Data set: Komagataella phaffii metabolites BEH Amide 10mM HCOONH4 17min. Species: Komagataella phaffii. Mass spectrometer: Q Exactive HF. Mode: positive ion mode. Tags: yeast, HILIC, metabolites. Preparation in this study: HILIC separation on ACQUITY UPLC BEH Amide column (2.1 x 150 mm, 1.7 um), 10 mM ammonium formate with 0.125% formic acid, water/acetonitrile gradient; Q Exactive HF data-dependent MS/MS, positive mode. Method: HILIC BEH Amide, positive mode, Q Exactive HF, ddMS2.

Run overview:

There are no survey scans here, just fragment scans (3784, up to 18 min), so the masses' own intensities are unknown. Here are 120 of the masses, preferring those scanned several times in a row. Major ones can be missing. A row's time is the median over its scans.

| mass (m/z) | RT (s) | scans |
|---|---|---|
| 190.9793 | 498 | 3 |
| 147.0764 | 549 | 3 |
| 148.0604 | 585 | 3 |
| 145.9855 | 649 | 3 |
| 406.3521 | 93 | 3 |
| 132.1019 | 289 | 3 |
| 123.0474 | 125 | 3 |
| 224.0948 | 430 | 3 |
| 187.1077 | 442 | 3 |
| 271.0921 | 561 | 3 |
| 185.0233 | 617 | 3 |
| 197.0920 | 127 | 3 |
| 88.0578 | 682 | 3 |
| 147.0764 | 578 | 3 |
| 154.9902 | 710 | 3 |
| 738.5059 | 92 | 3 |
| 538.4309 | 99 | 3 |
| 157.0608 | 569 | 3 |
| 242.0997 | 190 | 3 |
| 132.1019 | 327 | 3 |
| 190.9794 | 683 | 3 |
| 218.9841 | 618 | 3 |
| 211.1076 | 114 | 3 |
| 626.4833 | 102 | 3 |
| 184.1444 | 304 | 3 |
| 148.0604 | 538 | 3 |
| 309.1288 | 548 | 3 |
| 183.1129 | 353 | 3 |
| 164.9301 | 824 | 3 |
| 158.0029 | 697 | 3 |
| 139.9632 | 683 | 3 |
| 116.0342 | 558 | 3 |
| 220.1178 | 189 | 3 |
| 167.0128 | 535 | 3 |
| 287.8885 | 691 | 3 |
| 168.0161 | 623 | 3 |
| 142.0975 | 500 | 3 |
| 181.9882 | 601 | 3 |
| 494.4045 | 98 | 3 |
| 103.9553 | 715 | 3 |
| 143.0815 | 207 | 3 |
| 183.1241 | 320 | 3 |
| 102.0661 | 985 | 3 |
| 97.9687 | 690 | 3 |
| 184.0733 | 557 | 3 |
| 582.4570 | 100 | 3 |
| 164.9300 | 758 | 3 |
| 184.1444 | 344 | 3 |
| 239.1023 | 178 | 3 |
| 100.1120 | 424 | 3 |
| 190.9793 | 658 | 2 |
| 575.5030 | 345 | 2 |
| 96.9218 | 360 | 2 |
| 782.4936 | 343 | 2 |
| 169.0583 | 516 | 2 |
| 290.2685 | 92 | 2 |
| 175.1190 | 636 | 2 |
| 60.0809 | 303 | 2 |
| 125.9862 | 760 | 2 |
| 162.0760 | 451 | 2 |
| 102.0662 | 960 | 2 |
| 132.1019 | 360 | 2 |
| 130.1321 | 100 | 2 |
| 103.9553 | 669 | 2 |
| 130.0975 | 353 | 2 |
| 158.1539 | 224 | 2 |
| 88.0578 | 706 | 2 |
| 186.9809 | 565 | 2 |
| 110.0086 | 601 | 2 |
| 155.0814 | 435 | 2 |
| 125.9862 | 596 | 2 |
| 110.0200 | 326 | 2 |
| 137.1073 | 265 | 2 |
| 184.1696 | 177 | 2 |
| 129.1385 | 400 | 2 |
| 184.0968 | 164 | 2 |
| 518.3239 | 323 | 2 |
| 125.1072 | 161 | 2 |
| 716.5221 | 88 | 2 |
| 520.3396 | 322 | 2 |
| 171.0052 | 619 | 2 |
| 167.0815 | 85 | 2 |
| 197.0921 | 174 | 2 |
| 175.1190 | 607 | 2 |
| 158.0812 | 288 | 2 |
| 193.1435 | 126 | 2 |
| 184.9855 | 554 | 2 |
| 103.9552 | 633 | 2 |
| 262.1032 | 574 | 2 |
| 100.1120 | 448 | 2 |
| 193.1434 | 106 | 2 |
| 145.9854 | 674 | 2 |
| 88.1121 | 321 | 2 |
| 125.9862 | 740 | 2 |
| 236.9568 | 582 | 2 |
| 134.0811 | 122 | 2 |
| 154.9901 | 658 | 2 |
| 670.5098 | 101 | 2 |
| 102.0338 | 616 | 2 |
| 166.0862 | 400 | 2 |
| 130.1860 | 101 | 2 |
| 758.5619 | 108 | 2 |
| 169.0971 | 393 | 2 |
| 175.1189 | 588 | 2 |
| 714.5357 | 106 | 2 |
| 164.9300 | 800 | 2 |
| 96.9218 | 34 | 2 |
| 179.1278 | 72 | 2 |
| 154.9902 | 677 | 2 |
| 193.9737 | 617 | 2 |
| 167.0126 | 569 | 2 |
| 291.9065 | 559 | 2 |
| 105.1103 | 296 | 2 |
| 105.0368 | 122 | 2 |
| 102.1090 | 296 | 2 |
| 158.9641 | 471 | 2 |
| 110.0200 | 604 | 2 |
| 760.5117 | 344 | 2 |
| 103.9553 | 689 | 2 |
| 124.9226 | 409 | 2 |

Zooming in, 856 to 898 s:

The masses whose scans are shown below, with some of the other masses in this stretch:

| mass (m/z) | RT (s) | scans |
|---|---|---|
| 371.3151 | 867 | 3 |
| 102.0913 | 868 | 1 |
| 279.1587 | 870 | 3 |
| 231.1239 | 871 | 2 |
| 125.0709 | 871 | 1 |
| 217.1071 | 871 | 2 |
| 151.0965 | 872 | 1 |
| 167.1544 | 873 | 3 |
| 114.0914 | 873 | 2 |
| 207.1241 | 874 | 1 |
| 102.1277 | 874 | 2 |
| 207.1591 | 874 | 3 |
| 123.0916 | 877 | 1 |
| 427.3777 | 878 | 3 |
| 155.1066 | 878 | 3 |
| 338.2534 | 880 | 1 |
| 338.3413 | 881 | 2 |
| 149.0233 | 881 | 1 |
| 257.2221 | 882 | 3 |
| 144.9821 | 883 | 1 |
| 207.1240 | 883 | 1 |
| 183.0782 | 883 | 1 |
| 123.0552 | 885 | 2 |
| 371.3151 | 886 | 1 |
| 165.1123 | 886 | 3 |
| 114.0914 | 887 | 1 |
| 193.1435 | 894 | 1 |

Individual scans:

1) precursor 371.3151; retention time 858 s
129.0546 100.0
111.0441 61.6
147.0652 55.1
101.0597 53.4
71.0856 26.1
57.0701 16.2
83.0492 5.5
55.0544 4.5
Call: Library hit: Di(2-ethylhexyl) adipate; C22H42O4; [M+H]+; CCCCC(CC)COC(=O)CCCCC(=O)OCC(CC)CCCC. Belongs to Lipids and lipid-like molecules / Fatty Acyls.
Peak assignments:
- 55.0544 C4H7+
- 57.0701 C4H9+ (*CCCC)
- 71.0856 C5H11+
- 83.0492 C5H7O+
- 101.0597 C5H9O2+
- 111.0441 C6H7O2+
- 129.0546 C6H9O3+
- 147.0652 C6H11O4+

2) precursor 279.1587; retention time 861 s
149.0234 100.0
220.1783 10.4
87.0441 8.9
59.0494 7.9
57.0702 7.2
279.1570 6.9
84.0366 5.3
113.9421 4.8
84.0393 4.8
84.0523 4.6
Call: Tentatively Dibutyl phthalate, CCCCOC(=O)c1ccccc1C(=O)OCCCC or a related isomer (C16H22O4, [M+H]+). Estimated probability 0.53. Likely class: Benzene and substituted derivatives.
Peak assignments:
- 57.0702 C4H9+
- 59.0494 C3H7O+
- 87.0441 C4H7O2+ (C12H16O2 lost)
- 149.0234 C8H5O3+ (C8H18O lost)
- 279.1570 precursor

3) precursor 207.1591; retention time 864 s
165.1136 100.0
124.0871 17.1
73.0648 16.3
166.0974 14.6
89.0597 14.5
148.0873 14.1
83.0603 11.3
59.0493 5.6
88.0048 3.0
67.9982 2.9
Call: C10H23O4+; most likely C10H22O4 as [M+H]+. No structure assigned.

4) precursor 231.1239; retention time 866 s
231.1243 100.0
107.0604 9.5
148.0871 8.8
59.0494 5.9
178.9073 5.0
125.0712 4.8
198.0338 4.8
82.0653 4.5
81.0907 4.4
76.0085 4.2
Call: C12H15N4O+; most likely C12H14N4O as [M+H]+. No structure assigned. Estimated probability 0.80.
Peak assignments:
- 59.0494 C3H7O+ (C9H8N4 lost)
- 82.0653 C5H8N+ (C7H7N3O lost)
- 107.0604 C6H7N2+ (C6H8N2O lost)
- 125.0712 C6H9N2O+ (C6H6N2 lost)
- 148.0871 C8H10N3+ (C4H5NO lost)
- 231.1243 precursor

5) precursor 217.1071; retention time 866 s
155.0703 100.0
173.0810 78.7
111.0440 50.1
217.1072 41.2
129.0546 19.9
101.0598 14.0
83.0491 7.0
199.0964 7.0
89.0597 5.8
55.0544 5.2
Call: Tentatively Lactone G (AA-DEG), O=C1CCCCC(=O)OCCOCCO1 or a related isomer (C10H16O5, [M+H]+). Estimated probability 0.61.
Peak assignments:
- 55.0544 C4H7+ (C6H10O5 lost)
- 83.0491 C5H7O+ (C5H10O4 lost)
- 89.0597 C4H9O2+ (C6H8O3 lost)
- 101.0598 C5H9O2+ (C5H8O3 lost)
- 111.0440 C6H7O2+ (C4H10O3 lost)
- 129.0546 C6H9O3+ (C4H8O2 lost)
- 155.0703 C8H11O3+ (C2H6O2 lost)
- 173.0810 C8H13O4+ (C2H4O lost)
- 199.0964 C10H15O4+ (H2O lost)
- 217.1072 precursor
Ranked candidates for C10H16O5 [M+H]+:
- Lactone G (AA-DEG), O=C1CCCCC(=O)OCCOCCO1: 0.34
- none of these: 0.66

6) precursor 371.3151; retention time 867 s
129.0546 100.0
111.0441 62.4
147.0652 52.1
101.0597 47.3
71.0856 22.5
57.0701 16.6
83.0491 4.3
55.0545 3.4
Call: Putatively Di(2-ethylhexyl) adipate (C22H42O4, [M+H]+): CCCCC(CC)COC(=O)CCCCC(=O)OCC(CC)CCCC. (Lipids and lipid-like molecules / Fatty Acyls).
Peak assignments:
- 55.0545 C4H7+
- 57.0701 C4H9+ (*CCCC)
- 71.0856 C5H11+
- 83.0491 C5H7O+
- 101.0597 C5H9O2+
- 111.0441 C6H7O2+
- 129.0546 C6H9O3+
- 147.0652 C6H11O4+

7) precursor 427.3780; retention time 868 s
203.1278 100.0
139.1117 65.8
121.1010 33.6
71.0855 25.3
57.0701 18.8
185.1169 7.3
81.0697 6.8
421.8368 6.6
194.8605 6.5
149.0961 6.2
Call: C26H51O4+; most likely C26H50O4 as [M+H]+. No structure assigned. Estimated probability 0.98. Likely class: Fatty Acyls.
Peak assignments:
- 57.0701 C4H9+
- 71.0855 C5H11+
- 81.0697 C6H9+
- 121.1010 C9H13+
- 139.1117 C9H15O+
- 149.0961 C10H13O+
- 185.1169 C10H17O3+
- 203.1278 C10H19O4+

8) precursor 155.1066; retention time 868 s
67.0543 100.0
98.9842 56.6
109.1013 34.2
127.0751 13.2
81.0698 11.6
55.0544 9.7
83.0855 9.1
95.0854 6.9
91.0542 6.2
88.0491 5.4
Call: C9H15O2+; most likely C9H14O2 as [M+H]+. No structure assigned. Estimated probability 0.95.
Peak assignments:
- 55.0544 C4H7+ (C5H8O2 lost)
- 67.0543 C5H7+ (C4H8O2 lost)
- 81.0698 C6H9+ (C3H6O2 lost)
- 83.0855 C6H11+ (C3H4O2 lost)
- 91.0542 C7H7+
- 95.0854 C7H11+ (C2H4O2 lost)
- 109.1013 C8H13+ (CH2O2 lost)
- 127.0751 C7H11O2+ (C2H4 lost)

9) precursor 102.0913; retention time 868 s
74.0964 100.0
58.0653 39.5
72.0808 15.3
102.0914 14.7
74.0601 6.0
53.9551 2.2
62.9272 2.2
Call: Composition C5H12NO+; not identified further. Estimated probability 1.00.
Peak assignments:
- 58.0653 C3H8N+ (C2H4O lost)
- 72.0808 C4H10N+ (CH2O lost)
- 74.0601 C3H8NO+ (C2H4 lost)
- 74.0964 C4H12N+ (CO lost)
- 102.0914 precursor

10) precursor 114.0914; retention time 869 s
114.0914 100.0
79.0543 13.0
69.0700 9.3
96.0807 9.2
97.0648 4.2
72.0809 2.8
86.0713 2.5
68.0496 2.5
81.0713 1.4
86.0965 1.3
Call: Composition C6H12NO+; not identified further. Estimated probability 1.00.
Peak assignments:
- 68.0496 C4H6N+ (C2H6O lost)
- 69.0700 C5H9+ (CH3NO lost)
- 72.0809 C4H10N+ (C2H2O lost)
- 79.0543 C6H7+ (H2O + NH3 lost)
- 86.0965 C5H12N+ (CO lost)
- 96.0807 C6H10N+ (H2O lost)
- 97.0648 C6H9O+ (NH3 lost)
- 114.0914 precursor

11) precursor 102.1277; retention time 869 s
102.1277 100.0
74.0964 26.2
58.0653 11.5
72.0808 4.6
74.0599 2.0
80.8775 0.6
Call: C6H16N+; most likely C6H15N as [M+H]+. No structure assigned. Estimated probability 0.92. Likely class: Organonitrogen compounds.
Peak assignments:
- 58.0653 C3H8N+ (C3H8 lost)
- 72.0808 C4H10N+ (C2H6 lost)
- 74.0964 C4H12N+ (C2H4 lost)
- 102.1277 precursor
Ranked candidates for C6H15N [M+H]+:
- Triethylamine, CCN(CC)CC: 0.45
- none of these: 0.55

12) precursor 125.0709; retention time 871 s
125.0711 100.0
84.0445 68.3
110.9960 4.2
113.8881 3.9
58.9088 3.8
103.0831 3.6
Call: Composition C6H9N2O+; not identified further. Estimated probability 0.99.
Peak assignments:
- 84.0445 C4H6NO+ (C2H3N lost)
- 125.0711 precursor

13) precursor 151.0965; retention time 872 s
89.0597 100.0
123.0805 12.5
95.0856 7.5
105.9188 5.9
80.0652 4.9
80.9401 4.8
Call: [M+H]+ of C6H14O4, probably Triethylene glycol, OCCOCCOCCO. Estimated probability 0.79. Likely class: Organooxygen compounds.
Peak assignments:
- 89.0597 C4H9O2+ (*CCOCCO)
Ranked candidates for C6H14O4 [M+H]+:
- Triethylene glycol, OCCOCCOCCO: 0.79
- none of these: 0.21

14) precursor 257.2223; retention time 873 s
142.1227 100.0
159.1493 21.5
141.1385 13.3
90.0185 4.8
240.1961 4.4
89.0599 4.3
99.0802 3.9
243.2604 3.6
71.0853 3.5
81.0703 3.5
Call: C14H29N2O2+; most likely C14H28N2O2 as [M+H]+. No structure assigned. Estimated probability 0.95. Likely class: Fatty Acyls.
Peak assignments:
- 141.1385 C8H17N2+ (C6H12O2 lost)
- 142.1227 C8H16NO+ (C6H13NO lost)
- 159.1493 C8H19N2O+ (C6H10O lost)
- 240.1961 C14H26NO2+ (NH3 lost)
Ranked candidates for C14H28N2O2 [M+H]+:
- N-[2-(hexanoylamino)ethyl]hexanamide, CCCCCC(=O)NCCNC(=O)CCCCC: 0.24
- 2-ethyl-N-[2-(2-ethylbutanoylamino)ethyl]butanamide, CCC(CC)C(=O)NCCNC(=O)C(CC)CC: 0.06
- none of these: 0.70

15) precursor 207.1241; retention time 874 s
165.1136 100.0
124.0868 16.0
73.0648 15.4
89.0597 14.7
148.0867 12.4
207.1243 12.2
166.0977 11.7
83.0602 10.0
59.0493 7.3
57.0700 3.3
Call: Composition C10H15N4O+; not identified further. Estimated probability 0.99.
Peak assignments:
- 59.0493 C3H7O+ (C7H8N4 lost)
- 73.0648 C4H9O+ (C6H6N4 lost)
- 83.0602 C4H7N2+ (C6H8N2O lost)
- 124.0868 C6H10N3+ (C4H5NO lost)
- 148.0867 C8H10N3+ (C2H5NO lost)
- 165.1136 C8H13N4+ (C2H2O lost)
- 166.0977 C8H12N3O+ (C2H3N lost)
- 207.1243 precursor

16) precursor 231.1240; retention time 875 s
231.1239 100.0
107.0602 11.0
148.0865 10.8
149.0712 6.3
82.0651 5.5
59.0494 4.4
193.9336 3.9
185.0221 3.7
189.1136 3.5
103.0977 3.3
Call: Best ion formula, uncertain: C12H15N4O+. Estimated probability 0.87.
Peak assignments:
- 59.0494 C3H7O+ (C9H8N4 lost)
- 82.0651 C5H8N+ (C7H7N3O lost)
- 107.0602 C6H7N2+ (C6H8N2O lost)
- 148.0865 C8H10N3+ (C4H5NO lost)
- 149.0712 C8H9N2O+ (C4H6N2 lost)
- 189.1136 C10H13N4+ (C2H2O lost)
- 231.1239 precursor
Ranked candidates for C12H14N4O [M+H]+:
- CC(=O)c1cnn(-c2cc(C)nc(C)n2)c1C: 0.12
- none of these: 0.88

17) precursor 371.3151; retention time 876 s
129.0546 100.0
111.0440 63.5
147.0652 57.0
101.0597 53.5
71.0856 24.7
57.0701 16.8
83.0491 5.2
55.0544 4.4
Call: Neutral formula C22H42O4 ([M+H]+); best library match Di(2-ethylhexyl) adipate, SMILES CCCCC(CC)COC(=O)CCCCC(=O)OCC(CC)CCCC. Isomers are not excluded. (Lipids and lipid-like molecules > Fatty Acyls).
Peak assignments:
- 55.0544 C4H7+
- 57.0701 C4H9+ (*CCCC)
- 71.0856 C5H11+
- 83.0491 C5H7O+
- 101.0597 C5H9O2+
- 111.0440 C6H7O2+
- 129.0546 C6H9O3+
- 147.0652 C6H11O4+

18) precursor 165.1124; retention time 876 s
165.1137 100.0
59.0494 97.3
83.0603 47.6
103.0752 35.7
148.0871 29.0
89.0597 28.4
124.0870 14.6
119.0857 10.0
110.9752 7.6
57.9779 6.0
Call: Precursor loses NH3 to 148.0871. Low-mass fragments fit 148.0871 C8H10N3+, 124.0870 C6H10N3+, 103.0752 C5H11O2+, 89.0597 C4H9O2+, 83.0603 C4H7N2+, 59.0494 C3H7O+. Possible markers: 89.0597 (polyethylene glycol unit).

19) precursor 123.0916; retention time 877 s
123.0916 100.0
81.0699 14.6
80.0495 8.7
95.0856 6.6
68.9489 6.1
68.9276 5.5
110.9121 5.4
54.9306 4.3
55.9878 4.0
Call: C7H11N2+; most likely C7H10N2 as [M+H]+. No structure assigned.

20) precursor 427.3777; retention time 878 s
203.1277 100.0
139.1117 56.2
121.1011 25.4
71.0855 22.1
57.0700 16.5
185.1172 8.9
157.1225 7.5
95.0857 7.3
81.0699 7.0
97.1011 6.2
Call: C26H51O4+; most likely C26H50O4 as [M+H]+. No structure assigned. Estimated probability 0.94. Likely class: Fatty Acyls.
Peak assignments:
- 57.0700 C4H9+
- 71.0855 C5H11+
- 81.0699 C6H9+
- 95.0857 C7H11+
- 97.1011 C7H13+
- 121.1011 C9H13+
- 139.1117 C9H15O+
- 157.1225 C9H17O2+
- 185.1172 C10H17O3+
- 203.1277 C10H19O4+
Ranked candidates for C26H50O4 [M+H]+:
- bis (2ethylhexyl) sebacate, CCCCC(CC)COC(=O)CCCCCCCCC(=O)OCC(CC)CCCC: 0.11
- Dioctyl sebacate, CCCCCCCCOC(=O)CCCCCCCCC(=O)OCCCCCCCC: 0.08
- none of these: 0.81

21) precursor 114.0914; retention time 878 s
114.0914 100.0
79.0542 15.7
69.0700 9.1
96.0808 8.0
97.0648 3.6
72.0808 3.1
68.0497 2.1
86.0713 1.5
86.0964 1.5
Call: Composition C6H12NO+; not identified further. Estimated probability 1.00.
Peak assignments:
- 68.0497 C4H6N+ (C2H6O lost)
- 69.0700 C5H9+ (CH3NO lost)
- 72.0808 C4H10N+ (C2H2O lost)
- 79.0542 C6H7+ (H2O + NH3 lost)
- 86.0964 C5H12N+ (CO lost)
- 96.0808 C6H10N+ (H2O lost)
- 97.0648 C6H9O+ (NH3 lost)
- 114.0914 precursor

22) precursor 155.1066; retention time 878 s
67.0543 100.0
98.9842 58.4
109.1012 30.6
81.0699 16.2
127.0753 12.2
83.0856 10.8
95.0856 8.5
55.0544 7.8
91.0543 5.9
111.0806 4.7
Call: C9H15O2+; most likely C9H14O2 as [M+H]+. No structure assigned. Estimated probability 0.95.
Peak assignments:
- 55.0544 C4H7+ (C5H8O2 lost)
- 67.0543 C5H7+ (C4H8O2 lost)
- 81.0699 C6H9+ (C3H6O2 lost)
- 83.0856 C6H11+ (C3H4O2 lost)
- 91.0543 C7H7+
- 95.0856 C7H11+ (C2H4O2 lost)
- 109.1012 C8H13+ (CH2O2 lost)
- 111.0806 C7H11O+ (C2H4O lost)
- 127.0753 C7H11O2+ (C2H4 lost)

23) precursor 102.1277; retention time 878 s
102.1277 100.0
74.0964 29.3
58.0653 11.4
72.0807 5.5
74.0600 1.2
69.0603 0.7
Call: C6H16N+; most likely C6H15N as [M+H]+. No structure assigned. Estimated probability 0.91. Likely class: Organonitrogen compounds.
Peak assignments:
- 58.0653 C3H8N+ (C3H8 lost)
- 72.0807 C4H10N+ (C2H6 lost)
- 74.0964 C4H12N+ (C2H4 lost)
- 102.1277 precursor
Ranked candidates for C6H15N [M+H]+:
- Triethylamine, CCN(CC)CC: 0.45
- none of these: 0.55

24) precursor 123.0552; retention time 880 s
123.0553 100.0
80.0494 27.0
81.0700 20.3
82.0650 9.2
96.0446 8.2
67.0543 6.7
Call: C6H7N2O+; most likely C6H6N2O as [M+H]+. No structure assigned. Estimated probability 0.99. Likely class: Pyridines and derivatives.
Peak assignments:
- 67.0543 C5H7+ (CN2O lost)
- 80.0494 C5H6N+ (HNCO lost)
- 96.0446 C5H6NO+ (HCN lost)
- 123.0553 precursor

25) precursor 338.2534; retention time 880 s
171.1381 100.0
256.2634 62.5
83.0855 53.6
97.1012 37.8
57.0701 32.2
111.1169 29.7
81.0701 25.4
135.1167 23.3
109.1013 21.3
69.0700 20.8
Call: Best ion formula, uncertain: C16H36NO6+. Estimated probability 0.61.
Peak assignments:
- 57.0701 C4H9+
- 69.0700 C5H9+
- 81.0701 C6H9+
- 83.0855 C6H11+
- 97.1012 C7H13+
- 109.1013 C8H13+
- 111.1169 C8H15+
- 135.1167 C10H15+
- 171.1381 C10H19O2+

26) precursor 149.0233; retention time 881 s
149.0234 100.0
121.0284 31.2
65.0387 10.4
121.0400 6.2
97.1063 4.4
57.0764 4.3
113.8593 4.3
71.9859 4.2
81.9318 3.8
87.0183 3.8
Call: Composition C8H5O3+; not identified further. Possibly formed in the source. Estimated probability 1.00.
Peak assignments:
- 65.0387 C5H5+ (C3O3 lost)
- 121.0284 C7H5O2+ (CO lost)
- 149.0234 precursor

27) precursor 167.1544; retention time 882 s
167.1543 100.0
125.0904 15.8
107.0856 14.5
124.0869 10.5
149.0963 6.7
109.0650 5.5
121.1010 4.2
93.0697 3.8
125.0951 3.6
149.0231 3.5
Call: Best ion formula, uncertain: C10H19N2+. The call may need more than this one scan.

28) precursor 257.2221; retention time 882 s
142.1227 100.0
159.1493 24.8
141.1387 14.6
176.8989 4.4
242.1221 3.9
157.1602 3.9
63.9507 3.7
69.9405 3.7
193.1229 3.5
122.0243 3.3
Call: C14H29N2O2+; most likely C14H28N2O2 as [M+H]+. No structure assigned. Estimated probability 0.96. Likely class: Fatty Acyls.
Peak assignments:
- 141.1387 C8H17N2+ (C6H12O2 lost)
- 142.1227 C8H16NO+ (C6H13NO lost)
- 159.1493 C8H19N2O+ (C6H10O lost)
Ranked candidates for C14H28N2O2 [M+H]+:
- N-[2-(hexanoylamino)ethyl]hexanamide, CCCCCC(=O)NCCNC(=O)CCCCC: 0.25
- 2-ethyl-N-[2-(2-ethylbutanoylamino)ethyl]butanamide, CCC(CC)C(=O)NCCNC(=O)C(CC)CC: 0.06
- none of these: 0.69

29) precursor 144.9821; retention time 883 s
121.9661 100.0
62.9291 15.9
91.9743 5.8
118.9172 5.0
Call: Reads as inorganic or metal-containing ion. Estimated probability 0.65.

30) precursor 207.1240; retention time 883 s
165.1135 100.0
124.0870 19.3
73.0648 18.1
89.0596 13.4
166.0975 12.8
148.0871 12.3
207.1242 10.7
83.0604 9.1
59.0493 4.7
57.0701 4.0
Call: Composition C10H15N4O+; not identified further. Estimated probability 0.99.
Peak assignments:
- 57.0701 C4H9+ (C6H6N4O lost)
- 59.0493 C3H7O+ (C7H8N4 lost)
- 73.0648 C4H9O+ (C6H6N4 lost)
- 83.0604 C4H7N2+ (C6H8N2O lost)
- 124.0870 C6H10N3+ (C4H5NO lost)
- 148.0871 C8H10N3+ (C2H5NO lost)
- 165.1135 C8H13N4+ (C2H2O lost)
- 166.0975 C8H12N3O+ (C2H3N lost)
- 207.1242 precursor

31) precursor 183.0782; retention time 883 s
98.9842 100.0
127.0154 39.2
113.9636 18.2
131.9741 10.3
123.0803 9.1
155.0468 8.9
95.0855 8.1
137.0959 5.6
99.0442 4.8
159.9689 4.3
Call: Likely Triethyl phosphate, CCOP(=O)(OCC)OCC or a close isomer (C6H15O4P, [M+H]+). Estimated probability 0.83. Likely class: Organic phosphoric acids and derivatives.
Peak assignments:
- 98.9842 H4O4P+ (C6H12 lost)
- 127.0154 C2H8O4P+ (C4H8 lost)
- 155.0468 C4H12O4P+ (C2H4 lost)
Ranked candidates for C6H15O4P [M+H]+:
- Triethyl phosphate, CCOP(=O)(OCC)OCC: 0.48
- none of these: 0.52

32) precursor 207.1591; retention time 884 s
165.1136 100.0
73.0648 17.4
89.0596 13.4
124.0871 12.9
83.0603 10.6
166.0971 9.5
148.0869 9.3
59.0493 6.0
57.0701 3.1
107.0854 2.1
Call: C10H23O4+; most likely C10H22O4 as [M+H]+. No structure assigned.

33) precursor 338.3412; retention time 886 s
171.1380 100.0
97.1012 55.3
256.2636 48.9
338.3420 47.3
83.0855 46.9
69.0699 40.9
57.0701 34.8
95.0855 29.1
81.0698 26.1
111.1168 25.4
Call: Composition C22H44NO+; not identified further. Estimated probability 0.99.
Peak assignments:
- 57.0701 C4H9+
- 69.0699 C5H9+
- 81.0698 C6H9+
- 83.0855 C6H11+
- 95.0855 C7H11+
- 97.1012 C7H13+
- 111.1168 C8H15+
- 256.2636 C16H34NO+ (C6H10 lost)
- 338.3420 precursor

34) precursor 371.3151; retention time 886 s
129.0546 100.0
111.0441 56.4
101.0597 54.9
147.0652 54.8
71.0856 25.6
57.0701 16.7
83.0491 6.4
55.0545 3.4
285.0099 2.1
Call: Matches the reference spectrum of Di(2-ethylhexyl) adipate. Formula C22H42O4, ion [M+H]+, structure CCCCC(CC)COC(=O)CCCCC(=O)OCC(CC)CCCC. (Lipids and lipid-like molecules / Fatty Acyls).
Peak assignments:
- 55.0545 C4H7+
- 57.0701 C4H9+ (*CCCC)
- 71.0856 C5H11+
- 83.0491 C5H7O+
- 101.0597 C5H9O2+
- 111.0441 C6H7O2+
- 129.0546 C6H9O3+
- 147.0652 C6H11O4+

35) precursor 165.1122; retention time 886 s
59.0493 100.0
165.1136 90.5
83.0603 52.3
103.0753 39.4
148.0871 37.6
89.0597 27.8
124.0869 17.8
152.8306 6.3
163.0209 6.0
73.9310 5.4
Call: Composition C7H17O4+; not identified further. Estimated probability 0.98. Likely class: Organooxygen compounds.
Peak assignments:
- 59.0493 C3H7O+ (C4H10O3 lost)
- 89.0597 C4H9O2+ (C3H8O2 lost)
- 103.0753 C5H11O2+ (C2H6O2 lost)
- 165.1136 precursor

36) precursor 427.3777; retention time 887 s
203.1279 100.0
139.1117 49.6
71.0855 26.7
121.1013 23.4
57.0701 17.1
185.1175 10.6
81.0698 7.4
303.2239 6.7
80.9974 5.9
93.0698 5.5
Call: C26H51O4+; most likely C26H50O4 as [M+H]+. No structure assigned. Estimated probability 0.98. Likely class: Fatty Acyls.
Peak assignments:
- 57.0701 C4H9+
- 71.0855 C5H11+
- 80.9974 C4HO2+
- 81.0698 C6H9+
- 93.0698 C7H9+
- 121.1013 C9H13+
- 139.1117 C9H15O+
- 185.1175 C10H17O3+
- 203.1279 C10H19O4+

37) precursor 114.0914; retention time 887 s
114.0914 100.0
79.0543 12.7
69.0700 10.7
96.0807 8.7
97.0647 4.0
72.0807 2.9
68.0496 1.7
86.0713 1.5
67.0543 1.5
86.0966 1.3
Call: Composition C6H12NO+; not identified further. Estimated probability 1.00.
Peak assignments:
- 67.0543 C5H7+ (CH5NO lost)
- 68.0496 C4H6N+ (C2H6O lost)
- 69.0700 C5H9+ (CH3NO lost)
- 72.0807 C4H10N+ (C2H2O lost)
- 79.0543 C6H7+ (H2O + NH3 lost)
- 86.0966 C5H12N+ (CO lost)
- 96.0807 C6H10N+ (H2O lost)
- 97.0647 C6H9O+ (NH3 lost)
- 114.0914 precursor

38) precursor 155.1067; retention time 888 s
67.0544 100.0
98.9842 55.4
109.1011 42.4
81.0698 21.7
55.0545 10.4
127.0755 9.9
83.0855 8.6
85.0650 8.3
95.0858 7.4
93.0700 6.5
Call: C9H15O2+; most likely C9H14O2 as [M+H]+. No structure assigned. Estimated probability 0.95.
Peak assignments:
- 55.0545 C4H7+ (C5H8O2 lost)
- 67.0544 C5H7+ (C4H8O2 lost)
- 81.0698 C6H9+ (C3H6O2 lost)
- 83.0855 C6H11+ (C3H4O2 lost)
- 85.0650 C5H9O+ (C4H6O lost)
- 93.0700 C7H9+ (C2H6O2 lost)
- 95.0858 C7H11+ (C2H4O2 lost)
- 109.1011 C8H13+ (CH2O2 lost)
- 127.0755 C7H11O2+ (C2H4 lost)

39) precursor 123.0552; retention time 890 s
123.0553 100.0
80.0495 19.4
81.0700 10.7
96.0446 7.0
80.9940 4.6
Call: Tentatively Nicotinamide, NC(=O)c1cccnc1 or a related isomer (C6H6N2O, [M+H]+). Estimated probability 0.57. Likely class: Pyridines and derivatives.
Peak assignments:
- 80.0495 C5H6N+ (HNCO lost)
- 96.0446 C5H6NO+ (HCN lost)
- 123.0553 precursor
Ranked candidates for C6H6N2O [M+H]+:
- Nicotinamide, NC(=O)c1cccnc1: 0.37
- Isonicotinamide, NC(=O)c1ccncc1: 0.15
- none of these: 0.48

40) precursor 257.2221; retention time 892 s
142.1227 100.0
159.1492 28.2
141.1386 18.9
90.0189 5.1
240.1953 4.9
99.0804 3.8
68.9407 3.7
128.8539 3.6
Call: C14H29N2O2+; most likely C14H28N2O2 as [M+H]+. No structure assigned. Estimated probability 0.96. Likely class: Fatty Acyls.
Peak assignments:
- 141.1386 C8H17N2+ (C6H12O2 lost)
- 142.1227 C8H16NO+ (C6H13NO lost)
- 159.1492 C8H19N2O+ (C6H10O lost)
- 240.1953 C14H26NO2+ (NH3 lost)
Ranked candidates for C14H28N2O2 [M+H]+:
- N-[2-(hexanoylamino)ethyl]hexanamide, CCCCCC(=O)NCCNC(=O)CCCCC: 0.25
- 2-ethyl-N-[2-(2-ethylbutanoylamino)ethyl]butanamide, CCC(CC)C(=O)NCCNC(=O)C(CC)CC: 0.06
- none of these: 0.69

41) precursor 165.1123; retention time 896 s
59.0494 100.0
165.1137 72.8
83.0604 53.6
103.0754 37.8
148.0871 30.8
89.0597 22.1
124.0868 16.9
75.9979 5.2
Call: The ion at 83.0604 would be the monomer if this is a proton-bound dimer. Low-mass fragments fit 148.0871 C8H10N3+, 124.0868 C6H10N3+, 103.0754 C5H11O2+, 89.0597 C4H9O2+, 83.0604 C4H7N2+, 59.0494 C3H7O+. Possible markers: 89.0597 (polyethylene glycol unit).

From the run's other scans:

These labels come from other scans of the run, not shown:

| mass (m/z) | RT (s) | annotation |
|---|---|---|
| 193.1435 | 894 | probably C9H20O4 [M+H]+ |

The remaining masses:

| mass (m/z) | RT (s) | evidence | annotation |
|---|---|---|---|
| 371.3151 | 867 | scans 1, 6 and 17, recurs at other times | putatively Di(2-ethylhexyl) adipate, C22H42O4 [M+H]+, usually a lab contaminant (perhaps background, or a peak's tail) |
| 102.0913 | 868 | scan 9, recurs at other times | C5H12NO+ (perhaps background, or a peak's tail) |
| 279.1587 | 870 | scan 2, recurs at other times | tentatively Dibutyl phthalate or an isomer, C16H22O4 [M+H]+, usually a lab contaminant (perhaps background, or a peak's tail) |
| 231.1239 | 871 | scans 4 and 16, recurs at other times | probably C12H14N4O [M+H]+ (perhaps background, or a peak's tail) |
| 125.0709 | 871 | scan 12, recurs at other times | C6H9N2O+ (perhaps background, or a peak's tail) |
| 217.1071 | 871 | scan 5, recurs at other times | tentatively Lactone G (AA-DEG) or an isomer, C10H16O5 [M+H]+, usually a lab contaminant (perhaps background, or a peak's tail) |
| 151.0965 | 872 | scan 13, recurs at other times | likely Triethylene glycol, C6H14O4 [M+H]+, usually a lab contaminant (perhaps background, or a peak's tail) |
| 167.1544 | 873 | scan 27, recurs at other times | tentatively C10H19N2+ (perhaps background, or a peak's tail) |
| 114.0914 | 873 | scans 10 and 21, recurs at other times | C6H12NO+ (perhaps background, or a peak's tail) |
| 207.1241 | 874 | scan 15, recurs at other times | C10H15N4O+ (perhaps background, or a peak's tail) |
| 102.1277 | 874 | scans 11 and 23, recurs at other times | probably C6H15N [M+H]+ (perhaps background, or a peak's tail) |
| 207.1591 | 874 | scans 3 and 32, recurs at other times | probably C10H22O4 [M+H]+ (perhaps background, or a peak's tail) |
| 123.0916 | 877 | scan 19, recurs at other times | probably C7H10N2 [M+H]+ (perhaps background, or a peak's tail) |
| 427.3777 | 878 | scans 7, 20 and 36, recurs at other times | probably C26H50O4 [M+H]+ (perhaps background, or a peak's tail) |
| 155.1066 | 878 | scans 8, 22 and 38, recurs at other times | probably C9H14O2 [M+H]+ (perhaps background, or a peak's tail) |
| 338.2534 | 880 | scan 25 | tentatively C16H36NO6+ |
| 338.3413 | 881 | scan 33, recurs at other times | C22H44NO+ (perhaps background, or a peak's tail) |
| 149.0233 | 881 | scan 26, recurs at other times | C8H5O3+ (perhaps background, or a peak's tail) |
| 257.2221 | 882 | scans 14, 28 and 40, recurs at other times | probably C14H28N2O2 [M+H]+ (perhaps background, or a peak's tail) |
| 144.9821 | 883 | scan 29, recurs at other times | probably an inorganic or metal-containing ion (perhaps background, or a peak's tail) |
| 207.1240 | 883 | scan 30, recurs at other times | C10H15N4O+ (perhaps background, or a peak's tail) |
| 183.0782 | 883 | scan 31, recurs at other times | likely Triethyl phosphate or an isomer, C6H15O4P [M+H]+, usually a lab contaminant (perhaps background, or a peak's tail) |
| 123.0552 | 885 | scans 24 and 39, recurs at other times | tentatively Nicotinamide or an isomer, C6H6N2O [M+H]+ (perhaps background, or a peak's tail) |
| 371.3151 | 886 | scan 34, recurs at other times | putatively Di(2-ethylhexyl) adipate, C22H42O4 [M+H]+, usually a lab contaminant (perhaps background, or a peak's tail) |
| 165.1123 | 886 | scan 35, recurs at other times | C7H17O4+ (perhaps background, or a peak's tail) |
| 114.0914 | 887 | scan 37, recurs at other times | C6H12NO+ (perhaps background, or a peak's tail) |